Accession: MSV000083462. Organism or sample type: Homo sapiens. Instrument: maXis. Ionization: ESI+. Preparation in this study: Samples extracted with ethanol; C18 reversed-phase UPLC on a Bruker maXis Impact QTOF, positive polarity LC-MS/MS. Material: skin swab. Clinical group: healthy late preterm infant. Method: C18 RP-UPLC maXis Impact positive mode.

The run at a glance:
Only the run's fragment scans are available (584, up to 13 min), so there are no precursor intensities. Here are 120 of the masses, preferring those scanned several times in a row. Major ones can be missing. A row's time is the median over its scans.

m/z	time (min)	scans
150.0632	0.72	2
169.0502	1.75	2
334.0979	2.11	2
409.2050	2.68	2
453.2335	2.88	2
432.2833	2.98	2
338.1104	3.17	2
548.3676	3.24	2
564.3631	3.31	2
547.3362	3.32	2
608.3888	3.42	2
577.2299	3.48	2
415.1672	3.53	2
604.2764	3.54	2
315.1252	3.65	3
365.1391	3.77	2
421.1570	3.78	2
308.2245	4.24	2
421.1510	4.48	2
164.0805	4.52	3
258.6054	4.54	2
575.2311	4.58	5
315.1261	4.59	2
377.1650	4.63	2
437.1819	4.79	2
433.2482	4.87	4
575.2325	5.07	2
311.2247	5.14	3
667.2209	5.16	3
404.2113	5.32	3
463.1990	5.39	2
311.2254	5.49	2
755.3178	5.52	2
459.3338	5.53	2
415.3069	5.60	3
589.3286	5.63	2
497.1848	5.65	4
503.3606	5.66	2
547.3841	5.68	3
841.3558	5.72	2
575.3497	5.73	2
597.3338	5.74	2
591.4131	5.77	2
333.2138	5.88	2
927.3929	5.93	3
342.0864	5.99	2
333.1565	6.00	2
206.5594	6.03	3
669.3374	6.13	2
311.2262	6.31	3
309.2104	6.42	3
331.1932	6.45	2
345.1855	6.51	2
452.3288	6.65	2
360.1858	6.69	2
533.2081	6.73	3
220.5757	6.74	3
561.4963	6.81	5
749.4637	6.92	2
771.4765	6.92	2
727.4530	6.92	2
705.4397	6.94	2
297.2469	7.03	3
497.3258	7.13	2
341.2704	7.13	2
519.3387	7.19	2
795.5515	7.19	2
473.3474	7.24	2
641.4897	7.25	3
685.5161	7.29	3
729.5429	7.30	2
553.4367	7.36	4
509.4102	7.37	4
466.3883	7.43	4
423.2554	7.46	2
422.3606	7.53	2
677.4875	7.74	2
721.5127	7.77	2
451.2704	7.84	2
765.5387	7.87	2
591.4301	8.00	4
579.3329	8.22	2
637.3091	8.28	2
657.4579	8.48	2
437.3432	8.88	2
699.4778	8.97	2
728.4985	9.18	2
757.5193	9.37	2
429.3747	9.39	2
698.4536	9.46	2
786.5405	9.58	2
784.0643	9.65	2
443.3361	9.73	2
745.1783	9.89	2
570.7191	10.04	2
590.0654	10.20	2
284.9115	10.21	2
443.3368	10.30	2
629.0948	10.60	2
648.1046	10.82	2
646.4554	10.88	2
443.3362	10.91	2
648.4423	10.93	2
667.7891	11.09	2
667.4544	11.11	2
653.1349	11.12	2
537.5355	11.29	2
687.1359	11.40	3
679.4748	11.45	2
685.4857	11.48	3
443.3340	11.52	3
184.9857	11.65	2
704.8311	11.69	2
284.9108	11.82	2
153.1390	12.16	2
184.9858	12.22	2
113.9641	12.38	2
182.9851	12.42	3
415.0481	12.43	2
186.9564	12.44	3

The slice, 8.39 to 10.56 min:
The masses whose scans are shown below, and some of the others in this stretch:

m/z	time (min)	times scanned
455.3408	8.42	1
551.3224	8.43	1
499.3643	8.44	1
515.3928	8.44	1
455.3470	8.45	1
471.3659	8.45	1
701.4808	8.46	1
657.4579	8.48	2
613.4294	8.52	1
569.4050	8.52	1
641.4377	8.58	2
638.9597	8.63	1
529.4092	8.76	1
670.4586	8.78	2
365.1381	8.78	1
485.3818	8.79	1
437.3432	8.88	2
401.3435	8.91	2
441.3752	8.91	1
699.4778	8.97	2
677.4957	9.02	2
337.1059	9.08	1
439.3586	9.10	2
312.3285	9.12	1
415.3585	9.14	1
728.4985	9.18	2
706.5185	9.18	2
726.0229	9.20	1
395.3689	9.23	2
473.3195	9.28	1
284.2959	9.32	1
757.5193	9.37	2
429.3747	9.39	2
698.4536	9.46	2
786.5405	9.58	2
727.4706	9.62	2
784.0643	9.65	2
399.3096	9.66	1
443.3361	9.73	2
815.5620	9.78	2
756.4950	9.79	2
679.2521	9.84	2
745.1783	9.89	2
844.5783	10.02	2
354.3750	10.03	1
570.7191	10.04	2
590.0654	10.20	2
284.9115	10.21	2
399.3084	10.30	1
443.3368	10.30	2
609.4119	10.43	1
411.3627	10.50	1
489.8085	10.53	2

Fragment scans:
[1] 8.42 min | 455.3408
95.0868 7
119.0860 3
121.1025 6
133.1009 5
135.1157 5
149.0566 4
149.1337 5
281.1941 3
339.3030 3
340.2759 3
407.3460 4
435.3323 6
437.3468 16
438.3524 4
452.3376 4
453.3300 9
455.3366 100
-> Precursor loses HF to 435.3323. Small ions: 149.1337 C11H17+, 121.1025 C9H13+, 95.0868 C7H11+. No formula scored well. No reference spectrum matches.

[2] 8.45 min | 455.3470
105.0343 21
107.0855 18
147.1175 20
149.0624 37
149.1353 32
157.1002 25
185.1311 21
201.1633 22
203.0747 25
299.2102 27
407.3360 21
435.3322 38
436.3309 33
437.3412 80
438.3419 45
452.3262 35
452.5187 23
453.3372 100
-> Ranked ion formulas (unconfirmed): C25H47N2O5+ 0.13. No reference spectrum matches.

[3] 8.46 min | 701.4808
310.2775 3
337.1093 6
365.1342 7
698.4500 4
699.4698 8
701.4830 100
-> Best ion formula, uncertain: C36H70NaO11+. This scan alone may not settle the call.

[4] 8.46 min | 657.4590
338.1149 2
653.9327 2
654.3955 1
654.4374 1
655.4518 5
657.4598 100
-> Best ion formula, uncertain: C34H66NaO10+. This scan alone may not settle the call.

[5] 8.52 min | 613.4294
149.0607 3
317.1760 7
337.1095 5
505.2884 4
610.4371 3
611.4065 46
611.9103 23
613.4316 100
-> Composition C32H62NaO9+; not identified further. Another ion of the same compound would help confirm this.

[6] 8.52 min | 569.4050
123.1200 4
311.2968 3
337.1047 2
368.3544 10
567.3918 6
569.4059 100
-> Best ion formula, uncertain: C30H58NaO8+. Another ion of the same compound would help confirm this.

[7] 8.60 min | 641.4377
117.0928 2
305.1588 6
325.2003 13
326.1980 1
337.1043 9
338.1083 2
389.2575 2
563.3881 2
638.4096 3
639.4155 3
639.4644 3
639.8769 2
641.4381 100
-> Precursor loses C6H6 to 563.3881. Small ions: 117.0928 C6H13O2+. No formula scored well. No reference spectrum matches.

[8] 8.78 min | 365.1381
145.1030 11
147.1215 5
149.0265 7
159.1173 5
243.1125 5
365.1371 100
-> Best ion formula, uncertain: C20H22NaO5+. This scan alone may not settle the call.
Assigned peaks: 145.1030 = C11H13+; 159.1173 = C12H15+; 365.1371 = C20H22NaO5+ (precursor)

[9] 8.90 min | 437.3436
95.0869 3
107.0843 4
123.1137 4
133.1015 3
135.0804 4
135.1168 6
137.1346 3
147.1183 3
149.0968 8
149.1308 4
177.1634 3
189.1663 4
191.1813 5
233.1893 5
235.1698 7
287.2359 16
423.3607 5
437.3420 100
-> Composition C30H45O2+; not identified further. Likely class: Prenol lipids. This scan alone may not settle the call.
Assigned peaks: 95.0869 = C7H11+; 107.0843 = C8H11+; 133.1015 = C10H13+; 135.0804 = C9H11O+; 135.1168 = C10H15+; 137.1346 = C10H17+; 147.1183 = C11H15+; 149.0968 = C10H13O+; 177.1634 = C13H21+; 189.1663 = C14H21+; 191.1813 = C14H23+; 233.1893 = C16H25O+; 235.1698 = C15H23O2+; 287.2359 = C20H31O+ loss of C10H14O; 437.3420 = C30H45O2+ (precursor)
Structure candidates for C30H44O2 [M+H]+, most likely first: CC1CCC2(C)CCC3(C)C(=CC(=O)C4C5(C)C=CC(=O)C(C)(C)C5CCC43C)C2C1C (in silico) (0.05); CC1(C)CCC2(C)CCC3(C)C(=CC(=O)C4C5(C)C=CC(=O)C(C)(C)C5CCC43C)C2C1 (in silico) (0.05); none of these (0.90)

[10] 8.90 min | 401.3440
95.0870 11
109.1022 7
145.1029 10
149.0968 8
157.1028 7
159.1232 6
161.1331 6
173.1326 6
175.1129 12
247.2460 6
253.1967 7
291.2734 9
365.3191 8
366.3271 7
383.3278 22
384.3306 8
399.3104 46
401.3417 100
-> Ion C27H45O2+, likely [M+H]+ of C27H44O2; structure open. Likely class: Steroids and steroid derivatives. This scan alone may not settle the call.
Assigned peaks: 95.0870 = C7H11+; 109.1022 = C8H13+; 145.1029 = C11H13+; 149.0968 = C10H13O+; 157.1028 = C12H13+; 161.1331 = C12H17+; 173.1326 = C13H17+; 175.1129 = C12H15O+; 365.3191 = C27H41+ loss of 2 H2O; 383.3278 = C27H43O+ loss of H2O; 401.3417 = C27H45O2+ (precursor)

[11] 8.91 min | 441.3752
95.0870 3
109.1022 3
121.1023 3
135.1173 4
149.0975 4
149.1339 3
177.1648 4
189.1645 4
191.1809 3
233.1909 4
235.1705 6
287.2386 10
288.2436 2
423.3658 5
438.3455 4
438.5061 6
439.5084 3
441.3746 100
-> Likely 11-oxo-alpha-amyrin, CC1CCC2(C)CCC3(C)C(=CC(=O)C4C5(C)CCC(O)C(C)(C)C5CCC43C)C2C1C or a close isomer (C30H48O2, [M+H]+). Likely class: Prenol lipids.
Assigned peaks: 95.0870 = C7H11+; 109.1022 = C8H13+; 121.1023 = C9H13+; 135.1173 = C10H15+; 149.0975 = C10H13O+; 149.1339 = C11H17+; 177.1648 = C13H21+; 189.1645 = C14H21+; 191.1809 = C14H23+; 233.1909 = C16H25O+; 235.1705 = C15H23O2+; 287.2386 = C20H31O+ loss of C10H18O; 423.3658 = C30H47O+ loss of H2O; 441.3746 = C30H49O2+ (precursor)
Structure candidates for C30H48O2 [M+H]+, most likely first: 11-oxo-alpha-amyrin, CC1CCC2(C)CCC3(C)C(=CC(=O)C4C5(C)CCC(O)C(C)(C)C5CCC43C)C2C1C (0.11); 11-oxo-beta-amyrin, CC1(C)CCC2(C)CCC3(C)C(=CC(=O)C4C5(C)CCC(O)C(C)(C)C5CCC43C)C2C1 (0.07); none of these (0.82)

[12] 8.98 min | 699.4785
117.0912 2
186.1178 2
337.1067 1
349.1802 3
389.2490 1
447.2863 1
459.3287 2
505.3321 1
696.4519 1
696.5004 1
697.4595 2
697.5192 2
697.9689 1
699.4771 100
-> Best ion formula, uncertain: C38H69NO8P+. The selected precursor is its M+1 isotope peak.

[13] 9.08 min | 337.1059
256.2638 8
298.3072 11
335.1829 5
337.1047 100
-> Best ion formula, uncertain: C18H18NaO5+. This scan alone may not settle the call.

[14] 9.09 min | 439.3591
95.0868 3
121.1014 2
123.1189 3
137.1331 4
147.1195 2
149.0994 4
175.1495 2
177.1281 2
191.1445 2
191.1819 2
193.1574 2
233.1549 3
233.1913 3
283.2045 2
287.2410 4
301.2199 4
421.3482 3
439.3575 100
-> Ion C30H47O2+, likely [M+H]+ of C30H46O2; structure open. Likely class: Prenol lipids. This scan alone may not settle the call.
Assigned peaks: 95.0868 = C7H11+; 121.1014 = C9H13+; 123.1189 = C9H15+; 137.1331 = C10H17+; 175.1495 = C13H19+; 177.1281 = C12H17O+; 191.1445 = C13H19O+; 191.1819 = C14H23+; 193.1574 = C13H21O+; 233.1549 = C15H21O2+; 233.1913 = C16H25O+; 283.2045 = C20H27O+ loss of C10H20O; 301.2199 = C20H29O2+ loss of C10H18; 421.3482 = C30H45O+ loss of H2O; 439.3575 = C30H47O2+ (precursor)
Structure candidates for C30H46O2 [M+H]+, most likely first: CC1(CO)CCC2(C)CCC3(C)C(=CC(=O)C4C5(C)CC=CC(C)(C)C5CCC43C)C2C1 (0.06); CC1CCC2(C)CCC3(C)C(=CC(=O)C4C5(C)CCC(=O)C(C)(C)C5CCC43C)C2C1C (0.05); Olean-12-ene-3,11-dione, CC1(C)CCC2(C)CCC3(C)C(=CC(=O)C4C5(C)CCC(=O)C(C)(C)C5CCC43C)C2C1 (0.05); none of these (0.84)

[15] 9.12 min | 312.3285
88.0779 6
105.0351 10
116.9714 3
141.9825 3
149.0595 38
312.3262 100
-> Composition C20H42NO+; not identified further. This scan alone may not settle the call.

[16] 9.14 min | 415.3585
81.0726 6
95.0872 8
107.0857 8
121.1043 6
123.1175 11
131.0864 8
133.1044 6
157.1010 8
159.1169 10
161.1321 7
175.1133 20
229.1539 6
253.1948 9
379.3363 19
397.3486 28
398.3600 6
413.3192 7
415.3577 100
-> Ion C28H47O2+, likely [M+H]+ of C28H46O2; structure open. Likely class: Steroids and steroid derivatives. This scan alone may not settle the call.
Assigned peaks: 95.0872 = C7H11+; 107.0857 = C8H11+; 123.1175 = C9H15+; 131.0864 = C10H11+; 157.1010 = C12H13+; 159.1169 = C12H15+; 161.1321 = C12H17+; 175.1133 = C12H15O+; 379.3363 = C28H43+ loss of 2 H2O; 397.3486 = C28H45O+ loss of H2O; 415.3577 = C28H47O2+ (precursor)
Structure candidates for C28H46O2 [M+H]+, most likely first: CC(C)C(C)CCC(C)C1CCC2C3C(C=O)=C4CC(O)CCC4(C)C3CCC12C (0.07); 7-Ketocampesterol, CC(C)C(C)CCC(C)C1CCC2C3C(=O)C=C4CC(O)CCC4(C)C3CCC12C (0.05); CC(C)CCCC(C)C1CCC2C3C(O)C=C4CC(=O)C(C)CC4(C)C3CCC12C (0.03); none of these (0.85)

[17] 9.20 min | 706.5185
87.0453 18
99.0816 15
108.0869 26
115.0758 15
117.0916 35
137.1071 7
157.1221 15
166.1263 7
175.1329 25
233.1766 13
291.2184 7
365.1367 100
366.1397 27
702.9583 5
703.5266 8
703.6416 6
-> Best ion formula, uncertain: C41H73NO6P+. Another ion of the same compound would help confirm this.

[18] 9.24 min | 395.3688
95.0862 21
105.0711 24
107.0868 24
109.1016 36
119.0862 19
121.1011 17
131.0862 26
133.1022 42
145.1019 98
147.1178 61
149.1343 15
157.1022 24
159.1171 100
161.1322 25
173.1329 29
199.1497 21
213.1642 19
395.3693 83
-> Best ion formula, uncertain: C29H47+. Likely class: Steroids and steroid derivatives.
Assigned peaks: 95.0862 = C7H11+; 105.0711 = C8H9+; 107.0868 = C8H11+; 109.1016 = C8H13+; 119.0862 = C9H11+; 121.1011 = C9H13+; 131.0862 = C10H11+; 133.1022 = C10H13+; 145.1019 = C11H13+; 147.1178 = C11H15+; 149.1343 = C11H17+; 157.1022 = C12H13+; 159.1171 = C12H15+; 161.1322 = C12H17+; 173.1329 = C13H17+; 199.1497 = C15H19+ loss of C14H28; 213.1642 = C16H21+ loss of C13H26; 395.3693 = C29H47+ (precursor)
Structure candidates, most likely first: Ikshusterol, CCC(CCC(C)C1CCC2C3C(O)C=C4CC(O)CCC4(C)C3CCC12C)C(C)C as [M+H-2H2O]+ (0.19); Stigmast-4-ene-3,6-diol, CCC(CCC(C)C1CCC2C3CC(O)C4=CC(O)CCC4(C)C3CCC12C)C(C)C as [M+H-2H2O]+ (0.04); CCC(CCC(C)C1CCC2C3C=CC4=CC=CCC4(C)C3CCC12C)C(C)C as [M+H]+ (0.04); none of these (0.73)

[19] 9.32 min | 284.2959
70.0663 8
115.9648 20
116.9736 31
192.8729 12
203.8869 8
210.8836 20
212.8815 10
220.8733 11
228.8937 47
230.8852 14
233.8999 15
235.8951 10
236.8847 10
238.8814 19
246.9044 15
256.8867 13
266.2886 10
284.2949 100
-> Reads as inorganic or metal-containing ion.

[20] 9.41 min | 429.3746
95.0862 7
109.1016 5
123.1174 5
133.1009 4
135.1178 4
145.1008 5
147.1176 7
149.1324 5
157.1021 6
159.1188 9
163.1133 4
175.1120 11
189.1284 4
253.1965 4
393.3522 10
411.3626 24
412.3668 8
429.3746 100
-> Tentatively CCC(CCC(C)C1CCC2C3C(=O)C=C4CC(O)CCC4(C)C3CCC12C)C(C)C or a related isomer (C29H48O2, [M+H]+). Likely class: Steroids and steroid derivatives.
Assigned peaks: 95.0862 = C7H11+; 109.1016 = C8H13+; 123.1174 = C9H15+; 133.1009 = C10H13+; 135.1178 = C10H15+; 145.1008 = C11H13+; 147.1176 = C11H15+; 149.1324 = C11H17+; 157.1021 = C12H13+; 159.1188 = C12H15+; 163.1133 = C11H15O+; 175.1120 = C12H15O+; 189.1284 = C13H17O+; 393.3522 = C29H45+ loss of 2 H2O; 411.3626 = C29H47O+ loss of H2O; 429.3746 = C29H49O2+ (precursor)
Structure candidates for C29H48O2 [M+H]+, most likely first: CCC(CCC(C)C1CCC2C3C(=O)C=C4CC(O)CCC4(C)C3CCC12C)C(C)C (0.35); CCC(CCC(C)C1CCC2C3C(C=O)=C4CC(O)CCC4(C)C3CCC12C)C(C)C (0.07); Stigmastane-3,6-dione, CCC(CCC(C)C1CCC2C3CC(=O)C4CC(=O)CCC4(C)C3CCC12C)C(C)C (0.05); none of these (0.53)

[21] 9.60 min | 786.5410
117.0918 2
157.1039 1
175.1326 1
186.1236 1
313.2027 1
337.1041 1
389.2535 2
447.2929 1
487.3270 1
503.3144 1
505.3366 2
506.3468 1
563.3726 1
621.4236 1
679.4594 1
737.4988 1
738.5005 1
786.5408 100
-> Best ion formula, uncertain: C44H78NNaO7P+. Another ion of the same compound would help confirm this.

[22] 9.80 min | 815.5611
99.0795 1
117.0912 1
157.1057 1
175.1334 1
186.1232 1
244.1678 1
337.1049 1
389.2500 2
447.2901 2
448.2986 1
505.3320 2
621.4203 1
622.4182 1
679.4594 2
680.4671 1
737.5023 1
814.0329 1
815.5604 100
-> Best ion formula, uncertain: C46H81NaO8P+. Another ion of the same compound would help confirm this.
Assigned peaks: 99.0795 = C6H11O+; 117.0912 = C6H13O2+; 175.1334 = C9H19O3+; 815.5604 = C46H81NaO8P+ (precursor)

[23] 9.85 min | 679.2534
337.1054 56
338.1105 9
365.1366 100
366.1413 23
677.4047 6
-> Ranked ion formulas (unconfirmed): C40H39O10+ 0.12. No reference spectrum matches.

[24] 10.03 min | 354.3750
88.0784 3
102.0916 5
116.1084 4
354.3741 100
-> Best ion formula, uncertain: C23H48NO+.
Assigned peaks: 102.0916 = C5H12NO+; 116.1084 = C6H14NO+; 354.3741 = C23H48NO+ (precursor)

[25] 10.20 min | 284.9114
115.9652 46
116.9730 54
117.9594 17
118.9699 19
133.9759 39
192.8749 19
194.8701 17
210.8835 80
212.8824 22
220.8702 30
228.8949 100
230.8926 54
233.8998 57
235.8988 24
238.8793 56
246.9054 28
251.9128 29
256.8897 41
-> Reads as inorganic or metal-containing ion.

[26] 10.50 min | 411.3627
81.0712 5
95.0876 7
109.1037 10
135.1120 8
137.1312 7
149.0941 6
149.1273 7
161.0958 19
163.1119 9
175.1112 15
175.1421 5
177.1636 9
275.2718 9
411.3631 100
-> Ion C29H47O+, likely [M+H]+ of C29H46O; structure open. Likely class: Steroids and steroid derivatives.
Assigned peaks: 81.0712 = C6H9+; 95.0876 = C7H11+; 137.1312 = C10H17+; 161.0958 = C11H13O+; 163.1119 = C11H15O+; 175.1112 = C12H15O+; 177.1636 = C13H21+; 275.2718 = C20H35+ loss of C9H12O; 411.3631 = C29H47O+ (precursor)
Structure candidates for C29H46O [M+H]+, most likely first: Stigmasta-4,6-dien-3-one, CCC(CCC(C)C1CCC2C3C=CC4=CC(=O)CCC4(C)C3CCC12C)C(C)C (0.15); CC=C(CCC(C)C1CCC2C3CC=C4CC(=O)CCC4(C)C3CCC12C)C(C)C (0.15); CC=C(CCC(C)C1CCC2C3CCC4=C(C)C(=O)CC4(C)C3CCC12C)C(C)C (0.11); Stigmasta-3,5-dien-7-one, CCC(CCC(C)C1CCC2C3C(=O)C=C4C=CCCC4(C)C3CCC12C)C(C)C (0.05); none of these (0.54)

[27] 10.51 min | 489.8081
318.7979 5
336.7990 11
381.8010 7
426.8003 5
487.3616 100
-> Reads as inorganic or metal-containing ion.

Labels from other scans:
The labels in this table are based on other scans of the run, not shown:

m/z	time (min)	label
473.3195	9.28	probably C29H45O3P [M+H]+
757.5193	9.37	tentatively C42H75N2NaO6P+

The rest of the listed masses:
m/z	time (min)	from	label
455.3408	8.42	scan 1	no label
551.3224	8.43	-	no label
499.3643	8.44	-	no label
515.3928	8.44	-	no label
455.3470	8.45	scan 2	no label
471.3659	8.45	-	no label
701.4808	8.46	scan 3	tentatively C36H70NaO11+
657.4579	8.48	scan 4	tentatively C34H66NaO10+
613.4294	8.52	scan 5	probably C32H62NaO9+
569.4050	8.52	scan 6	tentatively C30H58NaO8+
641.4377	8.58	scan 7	no label
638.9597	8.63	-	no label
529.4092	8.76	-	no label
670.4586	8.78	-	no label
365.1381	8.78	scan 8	tentatively C20H22NaO5+
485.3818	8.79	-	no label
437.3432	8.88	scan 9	probably C30H45O2+
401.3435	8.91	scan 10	probably C27H44O2 [M+H]+
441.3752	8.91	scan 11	likely 11-oxo-alpha-amyrin or an isomer, C30H48O2 [M+H]+
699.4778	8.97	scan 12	perhaps an isotope peak of C38H69NO8P+
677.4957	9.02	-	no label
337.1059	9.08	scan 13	tentatively C18H18NaO5+
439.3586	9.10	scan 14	probably C30H46O2 [M+H]+
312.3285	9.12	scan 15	probably C20H42NO+
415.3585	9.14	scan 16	probably C28H46O2 [M+H]+
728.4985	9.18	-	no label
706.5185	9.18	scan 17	tentatively C41H73NO6P+
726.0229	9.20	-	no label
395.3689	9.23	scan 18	tentatively C29H47+
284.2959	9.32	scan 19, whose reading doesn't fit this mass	no label
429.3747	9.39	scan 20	tentatively CCC(CCC(C)C1CCC2C3C(=O)C=C4CC(O)CCC4(C)C3CCC12C)C(C)C or an isomer, C29H48O2 [M+H]+
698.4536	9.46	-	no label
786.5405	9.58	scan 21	tentatively C44H78NNaO7P+
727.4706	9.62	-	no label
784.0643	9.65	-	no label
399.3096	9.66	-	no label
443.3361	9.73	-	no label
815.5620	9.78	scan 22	tentatively C46H81NaO8P+
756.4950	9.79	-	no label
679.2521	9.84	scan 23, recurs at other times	no label (perhaps background, or a peak's tail)
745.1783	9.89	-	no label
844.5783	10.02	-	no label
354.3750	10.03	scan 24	tentatively C23H48NO+
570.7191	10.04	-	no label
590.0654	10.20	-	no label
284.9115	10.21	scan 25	probably an inorganic or metal-containing ion
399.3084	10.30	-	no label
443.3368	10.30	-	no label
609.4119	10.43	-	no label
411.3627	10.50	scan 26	probably C29H46O [M+H]+
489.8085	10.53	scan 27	probably an inorganic or metal-containing ion